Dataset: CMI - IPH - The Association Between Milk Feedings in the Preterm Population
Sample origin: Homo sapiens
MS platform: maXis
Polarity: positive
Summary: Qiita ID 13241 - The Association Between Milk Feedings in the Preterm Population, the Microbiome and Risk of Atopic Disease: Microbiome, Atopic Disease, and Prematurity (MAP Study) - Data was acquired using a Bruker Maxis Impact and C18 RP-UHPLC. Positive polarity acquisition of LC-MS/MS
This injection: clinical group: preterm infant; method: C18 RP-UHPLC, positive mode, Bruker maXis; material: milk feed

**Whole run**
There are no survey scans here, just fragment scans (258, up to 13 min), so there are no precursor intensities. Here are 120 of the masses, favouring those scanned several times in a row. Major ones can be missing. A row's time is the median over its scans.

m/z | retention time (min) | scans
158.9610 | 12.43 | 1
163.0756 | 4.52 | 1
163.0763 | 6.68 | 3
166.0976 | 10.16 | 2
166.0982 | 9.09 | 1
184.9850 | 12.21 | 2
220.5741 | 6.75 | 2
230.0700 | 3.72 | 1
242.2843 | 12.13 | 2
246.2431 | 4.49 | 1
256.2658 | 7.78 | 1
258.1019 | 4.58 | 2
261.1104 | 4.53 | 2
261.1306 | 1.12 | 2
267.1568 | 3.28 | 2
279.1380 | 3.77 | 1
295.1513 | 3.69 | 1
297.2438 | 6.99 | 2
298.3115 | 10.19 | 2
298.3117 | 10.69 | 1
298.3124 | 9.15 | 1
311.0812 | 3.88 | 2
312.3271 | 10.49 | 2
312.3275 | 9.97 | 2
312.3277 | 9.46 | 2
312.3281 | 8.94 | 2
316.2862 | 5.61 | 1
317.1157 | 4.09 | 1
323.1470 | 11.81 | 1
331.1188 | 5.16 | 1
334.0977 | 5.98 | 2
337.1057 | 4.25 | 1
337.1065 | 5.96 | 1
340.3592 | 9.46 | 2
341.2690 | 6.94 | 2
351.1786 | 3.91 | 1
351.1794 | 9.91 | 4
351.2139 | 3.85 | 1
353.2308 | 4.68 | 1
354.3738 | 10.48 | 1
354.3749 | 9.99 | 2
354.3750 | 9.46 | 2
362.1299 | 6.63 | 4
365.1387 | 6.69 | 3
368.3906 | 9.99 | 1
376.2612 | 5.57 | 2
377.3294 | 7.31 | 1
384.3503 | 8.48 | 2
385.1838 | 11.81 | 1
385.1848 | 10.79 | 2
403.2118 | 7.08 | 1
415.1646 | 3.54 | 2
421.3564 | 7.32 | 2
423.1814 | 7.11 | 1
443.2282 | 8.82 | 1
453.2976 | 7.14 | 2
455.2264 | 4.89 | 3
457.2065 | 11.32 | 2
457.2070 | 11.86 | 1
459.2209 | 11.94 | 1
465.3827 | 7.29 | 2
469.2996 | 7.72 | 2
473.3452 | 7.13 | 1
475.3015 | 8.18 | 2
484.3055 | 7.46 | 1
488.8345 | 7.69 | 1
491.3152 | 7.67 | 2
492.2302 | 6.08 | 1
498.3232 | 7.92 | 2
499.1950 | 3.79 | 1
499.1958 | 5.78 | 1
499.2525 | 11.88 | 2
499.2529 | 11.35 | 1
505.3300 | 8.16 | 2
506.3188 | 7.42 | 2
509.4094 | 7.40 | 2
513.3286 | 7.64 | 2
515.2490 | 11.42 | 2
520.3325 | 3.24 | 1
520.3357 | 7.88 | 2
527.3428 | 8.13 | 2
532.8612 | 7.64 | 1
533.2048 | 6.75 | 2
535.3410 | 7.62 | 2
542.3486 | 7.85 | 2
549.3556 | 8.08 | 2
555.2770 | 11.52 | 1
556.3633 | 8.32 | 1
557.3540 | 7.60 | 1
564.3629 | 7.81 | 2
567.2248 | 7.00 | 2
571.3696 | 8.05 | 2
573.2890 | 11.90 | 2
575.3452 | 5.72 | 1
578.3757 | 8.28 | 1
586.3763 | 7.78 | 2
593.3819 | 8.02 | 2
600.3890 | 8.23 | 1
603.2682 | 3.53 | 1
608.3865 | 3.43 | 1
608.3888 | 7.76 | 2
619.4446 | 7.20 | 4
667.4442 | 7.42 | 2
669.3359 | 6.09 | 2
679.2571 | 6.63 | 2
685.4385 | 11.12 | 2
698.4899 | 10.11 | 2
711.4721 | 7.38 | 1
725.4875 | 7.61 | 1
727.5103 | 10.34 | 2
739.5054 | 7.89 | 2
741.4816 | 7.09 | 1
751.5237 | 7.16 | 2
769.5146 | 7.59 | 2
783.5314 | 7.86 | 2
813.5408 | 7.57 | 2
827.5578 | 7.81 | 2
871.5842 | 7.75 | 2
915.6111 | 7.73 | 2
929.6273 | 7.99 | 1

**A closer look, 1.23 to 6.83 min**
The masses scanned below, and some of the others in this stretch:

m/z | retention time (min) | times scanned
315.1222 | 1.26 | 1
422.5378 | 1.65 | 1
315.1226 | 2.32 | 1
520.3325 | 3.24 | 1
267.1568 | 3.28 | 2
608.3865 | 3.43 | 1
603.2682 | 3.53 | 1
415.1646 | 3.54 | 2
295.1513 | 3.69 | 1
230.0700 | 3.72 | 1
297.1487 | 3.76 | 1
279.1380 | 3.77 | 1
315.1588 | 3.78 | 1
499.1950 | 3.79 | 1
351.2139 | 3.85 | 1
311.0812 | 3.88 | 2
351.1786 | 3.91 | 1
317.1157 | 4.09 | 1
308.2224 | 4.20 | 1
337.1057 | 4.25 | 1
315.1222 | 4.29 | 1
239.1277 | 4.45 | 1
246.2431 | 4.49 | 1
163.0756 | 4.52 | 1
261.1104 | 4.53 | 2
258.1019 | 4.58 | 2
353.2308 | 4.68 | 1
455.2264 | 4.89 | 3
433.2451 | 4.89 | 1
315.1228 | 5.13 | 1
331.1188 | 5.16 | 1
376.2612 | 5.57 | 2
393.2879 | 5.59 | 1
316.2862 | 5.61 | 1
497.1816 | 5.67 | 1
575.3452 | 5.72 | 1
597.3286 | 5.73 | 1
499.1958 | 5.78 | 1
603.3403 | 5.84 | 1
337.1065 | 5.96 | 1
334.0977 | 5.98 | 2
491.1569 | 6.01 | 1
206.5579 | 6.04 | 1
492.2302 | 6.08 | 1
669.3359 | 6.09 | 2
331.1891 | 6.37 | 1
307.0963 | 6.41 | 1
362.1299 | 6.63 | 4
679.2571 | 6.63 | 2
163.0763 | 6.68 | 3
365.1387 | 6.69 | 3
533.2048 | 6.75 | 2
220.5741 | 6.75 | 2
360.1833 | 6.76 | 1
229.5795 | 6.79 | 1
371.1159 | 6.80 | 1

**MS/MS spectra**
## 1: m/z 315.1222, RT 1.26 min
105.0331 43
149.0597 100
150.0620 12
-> [M+H]+ of C18H18O5, probably Diethylene glycol dibenzoate, O=C(OCCOCCOC(=O)c1ccccc1)c1ccccc1.
Peaks:
- 149.0597 C9H9O2+ (*CCOC(=O)c1ccccc1)
- 105.0331 C7H5O+ benzoyl
Possible structures for C18H18O5 [M+H]+ (probability):
- Diethylene glycol dibenzoate, O=C(OCCOCCOC(=O)c1ccccc1)c1ccccc1, p=0.84
- other, p=0.16

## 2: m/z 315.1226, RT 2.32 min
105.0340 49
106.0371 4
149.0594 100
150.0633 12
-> [M+H]+ of C18H18O5, probably Diethylene glycol dibenzoate, O=C(OCCOCCOC(=O)c1ccccc1)c1ccccc1.
Peaks:
- 149.0594 C9H9O2+ (*CCOC(=O)c1ccccc1)
- 105.0340 C7H5O+ benzoyl
Possible structures for C18H18O5 [M+H]+ (probability):
- Diethylene glycol dibenzoate, O=C(OCCOCCOC(=O)c1ccccc1)c1ccccc1, p=0.84
- other, p=0.16

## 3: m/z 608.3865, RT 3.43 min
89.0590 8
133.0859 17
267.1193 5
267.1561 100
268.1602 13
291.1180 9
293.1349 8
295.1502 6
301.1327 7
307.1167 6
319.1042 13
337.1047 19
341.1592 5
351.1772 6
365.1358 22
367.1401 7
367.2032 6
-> Best ion formula, uncertain: C26H58NO14+. Some main peaks are unassigned, so the spectrum may be mixed.

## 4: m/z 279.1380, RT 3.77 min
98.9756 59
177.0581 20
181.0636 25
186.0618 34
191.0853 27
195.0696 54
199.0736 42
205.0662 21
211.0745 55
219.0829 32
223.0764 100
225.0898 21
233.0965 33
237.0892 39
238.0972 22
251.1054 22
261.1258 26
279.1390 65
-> Ion C19H19O2+, likely [M+H]+ of C19H18O2; structure open.
Peaks:
- 279.1390 C19H19O2+ (precursor)
- 261.1258 C19H17O+
- 251.1054 C17H15O2+
- 238.0972 C16H14O2+•
- 233.0965 C17H13O+
- 225.0898 C15H13O2+
- 223.0764 C15H11O2+
- 211.0745 C14H11O2+
- 191.0853 C15H11+
- 181.0636 C13H9O+

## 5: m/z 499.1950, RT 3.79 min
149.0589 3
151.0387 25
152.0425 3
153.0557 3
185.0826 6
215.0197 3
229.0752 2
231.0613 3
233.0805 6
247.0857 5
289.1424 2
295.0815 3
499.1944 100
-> Ion C25H32NaO9+, likely [M+Na]+ of C25H32O9; structure open. This ion alone may not settle the call.
Peaks:
- 499.1944 C25H32NaO9+ (precursor)
- 295.0815 C14H15O7+
- 233.0805 C13H13O4+
- 231.0613 C11H12NaO4+
- 215.0197 C8H7O7+
- 151.0387 C8H7O3+
- 149.0589 C9H9O2+

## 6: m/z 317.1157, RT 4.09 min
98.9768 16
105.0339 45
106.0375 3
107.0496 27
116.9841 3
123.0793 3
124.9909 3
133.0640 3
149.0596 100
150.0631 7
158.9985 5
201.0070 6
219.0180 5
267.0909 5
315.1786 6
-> Ion C15H22ClO5+, likely [M+H]+ of C15H21ClO5; structure open.
Peaks:
- 149.0596 C9H9O2+
- 107.0496 C7H7O+
- 105.0339 C7H5O+
Possible structures for C15H21ClO5 [M+H]+ (probability):
- 2-[2-[2-(2-chloroethoxy)ethoxy]ethoxy]ethyl benzoate, O=C(OCCOCCOCCOCCCl)c1ccccc1 (in silico), p=0.13
- other, p=0.87

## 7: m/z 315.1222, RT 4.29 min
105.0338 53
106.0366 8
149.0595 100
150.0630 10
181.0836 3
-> [M+H]+ of C18H18O5, probably Diethylene glycol dibenzoate, O=C(OCCOCCOC(=O)c1ccccc1)c1ccccc1.
Peaks:
- 149.0595 C9H9O2+ (*CCOC(=O)c1ccccc1)
- 105.0338 C7H5O+ benzoyl
Possible structures for C18H18O5 [M+H]+ (probability):
- Diethylene glycol dibenzoate, O=C(OCCOCCOC(=O)c1ccccc1)c1ccccc1, p=0.83
- other, p=0.17

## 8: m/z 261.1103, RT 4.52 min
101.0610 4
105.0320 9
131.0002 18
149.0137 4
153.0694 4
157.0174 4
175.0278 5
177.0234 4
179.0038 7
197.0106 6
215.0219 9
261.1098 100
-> The ion is C13H18NaO4+. This ion alone may not settle the call.

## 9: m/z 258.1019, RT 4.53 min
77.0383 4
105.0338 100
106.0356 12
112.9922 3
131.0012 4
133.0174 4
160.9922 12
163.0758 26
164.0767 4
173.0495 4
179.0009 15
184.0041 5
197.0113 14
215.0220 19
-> Probably not a sample metabolite as such: calcium adduct ion, CaC10H20NO4+.

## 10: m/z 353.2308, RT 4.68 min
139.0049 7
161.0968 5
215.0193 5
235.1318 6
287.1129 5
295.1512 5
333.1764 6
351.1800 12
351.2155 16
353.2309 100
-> The ion is C20H33O5+. This scan alone may not settle the call.

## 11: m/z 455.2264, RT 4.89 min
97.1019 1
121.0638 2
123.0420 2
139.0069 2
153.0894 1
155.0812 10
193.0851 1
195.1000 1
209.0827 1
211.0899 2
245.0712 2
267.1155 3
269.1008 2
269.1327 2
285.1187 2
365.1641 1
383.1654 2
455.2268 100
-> Best ion formula, uncertain: C21H36NaO9+. This scan alone may not settle the call.

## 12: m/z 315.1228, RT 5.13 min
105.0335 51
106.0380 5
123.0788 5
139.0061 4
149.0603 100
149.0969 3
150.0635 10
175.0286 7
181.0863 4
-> [M+H]+ of C18H18O5, probably Diethylene glycol dibenzoate, O=C(OCCOCCOC(=O)c1ccccc1)c1ccccc1.
Peaks:
- 181.0863 C10H13O3+ (*COCCOC(=O)c1ccccc1)
- 149.0603 C9H9O2+ (*CCOC(=O)c1ccccc1)
- 105.0335 C7H5O+ benzoyl
Possible structures for C18H18O5 [M+H]+ (probability):
- Diethylene glycol dibenzoate, O=C(OCCOCCOC(=O)c1ccccc1)c1ccccc1, p=0.83
- other, p=0.17

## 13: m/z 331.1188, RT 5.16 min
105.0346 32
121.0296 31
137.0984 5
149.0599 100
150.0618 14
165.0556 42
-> Ion C18H19O6+, likely [M+H]+ of C18H18O6; structure open. Likely class: Benzene and substituted derivatives. This scan alone may not settle the call.
Peaks:
- 165.0556 C9H9O3+
- 149.0599 C9H9O2+
Possible structures for C18H18O6 [M+H]+ (probability):
- O=C(OCCOCCOC(=O)c1ccc(O)cc1)c1ccccc1 (in silico), p=0.11
- other, p=0.89

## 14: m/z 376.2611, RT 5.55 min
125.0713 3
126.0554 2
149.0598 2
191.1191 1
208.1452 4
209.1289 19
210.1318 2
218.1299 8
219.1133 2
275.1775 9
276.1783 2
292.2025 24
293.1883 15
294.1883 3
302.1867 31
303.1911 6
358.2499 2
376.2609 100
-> [M+H]+ of C21H33N3O3, probably CC(C)(C)C(=O)Nc1cc(NC(=O)C(C)(C)C)cc(NC(=O)C(C)(C)C)c1. Likely class: Benzene and substituted derivatives.
Peaks:
- 376.2609 C21H34N3O3+ (precursor)
- 358.2499 C21H32N3O2+
- 302.1867 C17H24N3O2+
- 292.2025 C16H26N3O2+ (*Nc1cc(NC(=O)C(C)(C)C)cc(NC(=O)C(C)(C)C)c1)
- 219.1133 C12H15N2O2+
- 209.1289 C11H17N2O2+
- 208.1452 C11H18N3O+
- 149.0598 C9H9O2+
- 126.0554 C6H8NO2+
- 125.0713 C6H9N2O+
Possible structures for C21H33N3O3 [M+H]+ (probability):
- CC(C)(C)C(=O)Nc1cc(NC(=O)C(C)(C)C)cc(NC(=O)C(C)(C)C)c1, p=0.70
- other, p=0.30

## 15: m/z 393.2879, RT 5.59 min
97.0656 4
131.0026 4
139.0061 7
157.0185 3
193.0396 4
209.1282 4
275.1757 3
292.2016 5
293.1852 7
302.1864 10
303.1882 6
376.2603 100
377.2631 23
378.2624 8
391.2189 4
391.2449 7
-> Appears at about the same time as scan 14, and the two masses fit one molecule, C21H33N3O3, as [M+H]+ there and [M+NH4]+ here. Tentatively CC(C)(C)C(=O)Nc1cc(NC(=O)C(C)(C)C)cc(NC(=O)C(C)(C)C)c1 (C21H33N3O3, [M+NH4]+). Likely class: Benzene and substituted derivatives.
Peaks:
- 376.2603 C21H34N3O3+
- 293.1852 C16H25N2O3+
- 292.2016 C16H26N3O2+
- 209.1282 C11H17N2O2+
- 97.0656 C6H9O+
Possible structures for C21H33N3O3 [M+NH4]+ (probability):
- CC(C)(C)C(=O)Nc1cc(NC(=O)C(C)(C)C)cc(NC(=O)C(C)(C)C)c1, p=0.65
- N-[3,5-bis(2-methylbutanoylamino)phenyl]-2-methylbutanamide, CCC(C)C(=O)Nc1cc(NC(=O)C(C)CC)cc(NC(=O)C(C)CC)c1, p=0.05
- other, p=0.30

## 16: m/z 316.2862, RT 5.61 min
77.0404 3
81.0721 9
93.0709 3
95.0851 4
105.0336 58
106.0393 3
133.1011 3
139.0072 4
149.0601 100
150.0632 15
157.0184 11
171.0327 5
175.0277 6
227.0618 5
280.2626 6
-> Best ion formula, uncertain: C18H38NO3+.

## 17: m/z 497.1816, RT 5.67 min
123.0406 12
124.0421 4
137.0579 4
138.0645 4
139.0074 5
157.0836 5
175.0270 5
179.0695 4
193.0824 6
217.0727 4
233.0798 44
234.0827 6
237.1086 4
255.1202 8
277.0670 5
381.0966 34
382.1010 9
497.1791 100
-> Ion C25H30NaO9+, likely [M+Na]+ of C25H30O9; structure open. Likely class: Benzene and substituted derivatives.
Peaks:
- 497.1791 C25H30NaO9+ (precursor)
- 381.0966 C19H18NaO7+
- 277.0670 C12H14NaO6+
- 255.1202 C11H20NaO5+
- 237.1086 C11H18NaO4+
- 193.0824 C9H14NaO3+
- 179.0695 C10H11O3+
- 157.0836 C6H14NaO3+
- 137.0579 C6H10NaO2+

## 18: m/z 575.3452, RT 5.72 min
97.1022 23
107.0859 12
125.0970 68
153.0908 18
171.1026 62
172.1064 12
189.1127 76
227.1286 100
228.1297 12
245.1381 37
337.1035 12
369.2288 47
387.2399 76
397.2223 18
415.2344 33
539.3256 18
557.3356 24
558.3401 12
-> Best ion formula, uncertain: C29H51O11+.
Peaks:
- 558.3401 C29H50O10+•
- 557.3356 C29H49O10+
- 415.2344 C21H35O8+
- 397.2223 C21H33O7+
- 387.2399 C20H35O7+
- 369.2288 C20H33O6+
- 245.1381 C12H21O5+
- 227.1286 C12H19O4+
- 189.1127 C9H17O4+
- 171.1026 C9H15O3+
- 153.0908 C9H13O2+
- 125.0970 C8H13O+
- 107.0859 C8H11+
- 97.1022 C7H13+

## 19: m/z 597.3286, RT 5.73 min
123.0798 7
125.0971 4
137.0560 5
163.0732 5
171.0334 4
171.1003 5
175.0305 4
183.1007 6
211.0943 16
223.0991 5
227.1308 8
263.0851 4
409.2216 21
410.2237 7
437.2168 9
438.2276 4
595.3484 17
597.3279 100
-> Best ion formula, uncertain: C29H50NaO11+. This scan alone may not settle the call.
Peaks:
- 597.3279 C29H50NaO11+ (precursor)
- 437.2168 C21H34NaO8+
- 263.0851 C21H11+
- 211.0943 C9H16NaO4+
- 183.1007 C10H15O3+
- 163.0732 C8H12NaO2+
- 125.0971 C8H13O+
- 123.0798 C8H11O+

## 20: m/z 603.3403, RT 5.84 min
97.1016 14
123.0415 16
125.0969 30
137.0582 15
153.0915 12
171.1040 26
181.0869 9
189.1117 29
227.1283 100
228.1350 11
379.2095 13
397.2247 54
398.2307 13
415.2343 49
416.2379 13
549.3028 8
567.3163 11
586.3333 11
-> Best ion formula, uncertain: C30H51O12+.
Peaks:
- 586.3333 C30H50O11+•
- 567.3163 C30H47O10+
- 549.3028 C30H45O9+
- 415.2343 C21H35O8+
- 397.2247 C21H33O7+
- 379.2095 C21H31O6+
- 227.1283 C12H19O4+
- 189.1117 C9H17O4+
- 181.0869 C10H13O3+
- 153.0915 C9H13O2+
- 125.0969 C8H13O+
- 97.1016 C7H13+

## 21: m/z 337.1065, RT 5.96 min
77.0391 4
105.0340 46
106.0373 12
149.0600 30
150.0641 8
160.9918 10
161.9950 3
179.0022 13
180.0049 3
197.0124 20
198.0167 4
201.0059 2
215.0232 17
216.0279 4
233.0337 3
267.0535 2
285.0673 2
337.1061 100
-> [M+Na]+ of C18H18O5, probably Diethylene glycol dibenzoate, O=C(OCCOCCOC(=O)c1ccccc1)c1ccccc1.

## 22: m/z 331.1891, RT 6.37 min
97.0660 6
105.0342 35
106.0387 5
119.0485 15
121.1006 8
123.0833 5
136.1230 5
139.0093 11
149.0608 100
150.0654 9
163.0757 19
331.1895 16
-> Best ion formula, uncertain: C18H28NaO4+.

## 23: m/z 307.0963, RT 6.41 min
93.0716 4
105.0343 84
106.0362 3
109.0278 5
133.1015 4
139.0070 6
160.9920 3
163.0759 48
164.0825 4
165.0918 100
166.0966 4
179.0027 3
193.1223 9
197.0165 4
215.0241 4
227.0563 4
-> [M+Na]+ of C17H16O4, probably CC(COC(=O)c1ccccc1)OC(=O)c1ccccc1. Likely class: Benzene and substituted derivatives.
Peaks:
- 165.0918 C10H13O2+
- 163.0759 C10H11O2+
- 109.0278 C6H5O2+
- 105.0343 C7H5O+ benzoyl
Possible structures for C17H16O4 [M+Na]+ (probability):
- CC(COC(=O)c1ccccc1)OC(=O)c1ccccc1, p=0.73
- other, p=0.27

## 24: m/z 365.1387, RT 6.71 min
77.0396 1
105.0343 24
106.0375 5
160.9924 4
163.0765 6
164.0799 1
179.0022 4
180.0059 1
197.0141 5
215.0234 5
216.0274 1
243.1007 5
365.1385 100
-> Tentatively Di(propylene glycol) dibenzoate, CC(COCC(C)OC(=O)c1ccccc1)OC(=O)c1ccccc1 (C20H22O5, [M+Na]+). Likely class: Benzene and substituted derivatives.
Peaks:
- 365.1385 C20H22NaO5+ (precursor)
- 105.0343 C7H5O+
Possible structures for C20H22O5 [M+Na]+ (probability):
- Di(propylene glycol) dibenzoate, CC(COCC(C)OC(=O)c1ccccc1)OC(=O)c1ccccc1, p=0.55
- 2-(2-benzoyloxypropoxy)propyl benzoate, CC(COC(=O)c1ccccc1)OCC(C)OC(=O)c1ccccc1, p=0.16
- 2-(1-benzoyloxypropan-2-yloxy)propyl benzoate, CC(COC(=O)c1ccccc1)OC(C)COC(=O)c1ccccc1, p=0.07
- other, p=0.22

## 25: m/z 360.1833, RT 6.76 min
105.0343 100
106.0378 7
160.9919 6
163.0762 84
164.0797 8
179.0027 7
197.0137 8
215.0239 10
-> Elutes with scan 24, and together they fit one molecule, C20H22O5, as [M+Na]+ there and [M+NH4]+ here. Tentatively Di(propylene glycol) dibenzoate, CC(COCC(C)OC(=O)c1ccccc1)OC(=O)c1ccccc1 (C20H22O5, [M+NH4]+). Likely class: Benzene and substituted derivatives.
Peaks:
- 163.0762 C10H11O2+
- 105.0343 C7H5O+
Possible structures for C20H22O5 [M+NH4]+ (probability):
- Di(propylene glycol) dibenzoate, CC(COCC(C)OC(=O)c1ccccc1)OC(=O)c1ccccc1, p=0.62
- 2-(2-benzoyloxypropoxy)propyl benzoate, CC(COC(=O)c1ccccc1)OCC(C)OC(=O)c1ccccc1, p=0.14
- 2-(1-benzoyloxypropan-2-yloxy)propyl benzoate, CC(COC(=O)c1ccccc1)OC(C)COC(=O)c1ccccc1, p=0.06
- 3-(3-benzoyloxypropoxy)propyl benzoate, O=C(OCCCOCCCOC(=O)c1ccccc1)c1ccccc1, p=0.04
- other, p=0.14

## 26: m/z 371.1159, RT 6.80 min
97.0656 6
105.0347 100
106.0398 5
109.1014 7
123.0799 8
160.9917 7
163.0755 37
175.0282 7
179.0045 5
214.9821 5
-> By mass alone: 109.1014 C8H13+, 97.0656 C6H9O+. No formula scored well. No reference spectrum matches.

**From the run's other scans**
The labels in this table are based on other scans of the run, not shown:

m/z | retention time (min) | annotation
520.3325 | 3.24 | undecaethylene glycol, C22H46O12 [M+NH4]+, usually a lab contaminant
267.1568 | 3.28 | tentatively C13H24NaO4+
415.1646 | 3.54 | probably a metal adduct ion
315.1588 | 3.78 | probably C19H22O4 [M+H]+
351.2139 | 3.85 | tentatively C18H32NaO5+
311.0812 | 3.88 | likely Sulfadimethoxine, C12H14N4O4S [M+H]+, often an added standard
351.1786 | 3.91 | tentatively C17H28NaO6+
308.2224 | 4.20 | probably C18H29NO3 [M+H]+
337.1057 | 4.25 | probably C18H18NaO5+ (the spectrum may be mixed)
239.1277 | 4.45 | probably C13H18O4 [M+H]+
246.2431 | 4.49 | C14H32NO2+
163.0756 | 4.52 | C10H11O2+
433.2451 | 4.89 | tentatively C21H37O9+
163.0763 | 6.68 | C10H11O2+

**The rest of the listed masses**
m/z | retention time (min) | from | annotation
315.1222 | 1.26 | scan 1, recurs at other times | likely Diethylene glycol dibenzoate, C18H18O5 [M+H]+, usually a lab contaminant (perhaps background, or a peak's tail)
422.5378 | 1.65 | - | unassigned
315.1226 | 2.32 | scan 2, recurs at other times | likely Diethylene glycol dibenzoate, C18H18O5 [M+H]+, usually a lab contaminant (perhaps background, or a peak's tail)
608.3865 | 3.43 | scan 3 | tentatively C26H58NO14+ (the spectrum may be mixed)
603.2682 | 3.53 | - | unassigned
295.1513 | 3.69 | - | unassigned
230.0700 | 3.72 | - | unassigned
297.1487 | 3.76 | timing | probably [M+H-H2O]+ of the molecule that gives 315.1588 (C19H22O4)
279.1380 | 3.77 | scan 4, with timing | probably [M+H-2H2O]+ of the molecule that gives 315.1588 (C19H22O4)
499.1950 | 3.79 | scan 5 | probably C25H32O9 [M+Na]+
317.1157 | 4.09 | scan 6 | probably C15H21ClO5 [M+H]+
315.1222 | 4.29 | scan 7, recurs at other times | likely Diethylene glycol dibenzoate, C18H18O5 [M+H]+, usually a lab contaminant (perhaps background, or a peak's tail)
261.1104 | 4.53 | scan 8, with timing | probably [M+Na]+ of the molecule that gives 239.1277 (C13H18O4)
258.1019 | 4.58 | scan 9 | probably a calcium adduct ion
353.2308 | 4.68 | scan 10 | probably C20H33O5+
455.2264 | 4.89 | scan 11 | tentatively C21H36NaO9+
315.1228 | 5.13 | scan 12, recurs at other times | likely Diethylene glycol dibenzoate, C18H18O5 [M+H]+, usually a lab contaminant (perhaps background, or a peak's tail)
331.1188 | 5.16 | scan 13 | probably C18H18O6 [M+H]+
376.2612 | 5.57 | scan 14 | likely CC(C)(C)C(=O)Nc1cc(NC(=O)C(C)(C)C)cc(NC(=O)C(C)(C)C)c1, C21H33N3O3 [M+H]+, usually a lab contaminant
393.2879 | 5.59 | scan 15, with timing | probably [M+NH4]+ of the molecule that gives 376.2612 (C21H33N3O3), usually a lab contaminant
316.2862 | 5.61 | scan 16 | tentatively C18H38NO3+
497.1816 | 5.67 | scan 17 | probably C25H30O9 [M+Na]+
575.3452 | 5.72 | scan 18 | tentatively C29H51O11+
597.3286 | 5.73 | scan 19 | tentatively C29H50NaO11+
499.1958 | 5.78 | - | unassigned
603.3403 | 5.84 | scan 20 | tentatively C30H51O12+
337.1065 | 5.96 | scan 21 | likely Diethylene glycol dibenzoate, C18H18O5 [M+Na]+, usually a lab contaminant
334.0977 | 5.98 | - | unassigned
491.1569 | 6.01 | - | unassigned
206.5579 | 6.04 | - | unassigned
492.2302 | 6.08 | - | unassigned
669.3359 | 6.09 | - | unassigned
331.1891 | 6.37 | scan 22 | tentatively C18H28NaO4+
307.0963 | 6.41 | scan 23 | likely CC(COC(=O)c1ccccc1)OC(=O)c1ccccc1, C17H16O4 [M+Na]+, usually a lab contaminant
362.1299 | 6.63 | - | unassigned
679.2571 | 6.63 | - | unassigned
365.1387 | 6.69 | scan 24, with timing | probably [M+Na]+ of the molecule that gives 360.1833 (tentatively Di(propylene glycol) dibenzoate), usually a lab contaminant
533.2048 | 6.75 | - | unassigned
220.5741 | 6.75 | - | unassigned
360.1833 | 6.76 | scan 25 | tentatively Di(propylene glycol) dibenzoate, C20H22O5 [M+NH4]+, usually a lab contaminant
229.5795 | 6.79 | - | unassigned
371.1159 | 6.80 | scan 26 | unassigned

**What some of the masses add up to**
- At 3.78 min, 3 masses probably come from one molecule, C19H22O4: 315.1588 [M+H]+, 297.1487 [M+H-H2O]+ and 279.1380 [M+H-2H2O]+.
- At 4.45 min, 2 masses probably come from one molecule, C13H18O4: 239.1277 [M+H]+ and 261.1104 [M+Na]+.
- At 5.57 min, 2 masses probably come from one molecule, likely CC(C)(C)C(=O)Nc1cc(NC(=O)C(C)(C)C)cc(NC(=O)C(C)(C)C)c1 (C21H33N3O3), usually a lab contaminant: 376.2612 [M+H]+ and 393.2879 [M+NH4]+.
- At 6.76 min, 2 masses probably come from one molecule, tentatively Di(propylene glycol) dibenzoate (C20H22O5), usually a lab contaminant: 360.1833 [M+NH4]+ and 365.1387 [M+Na]+.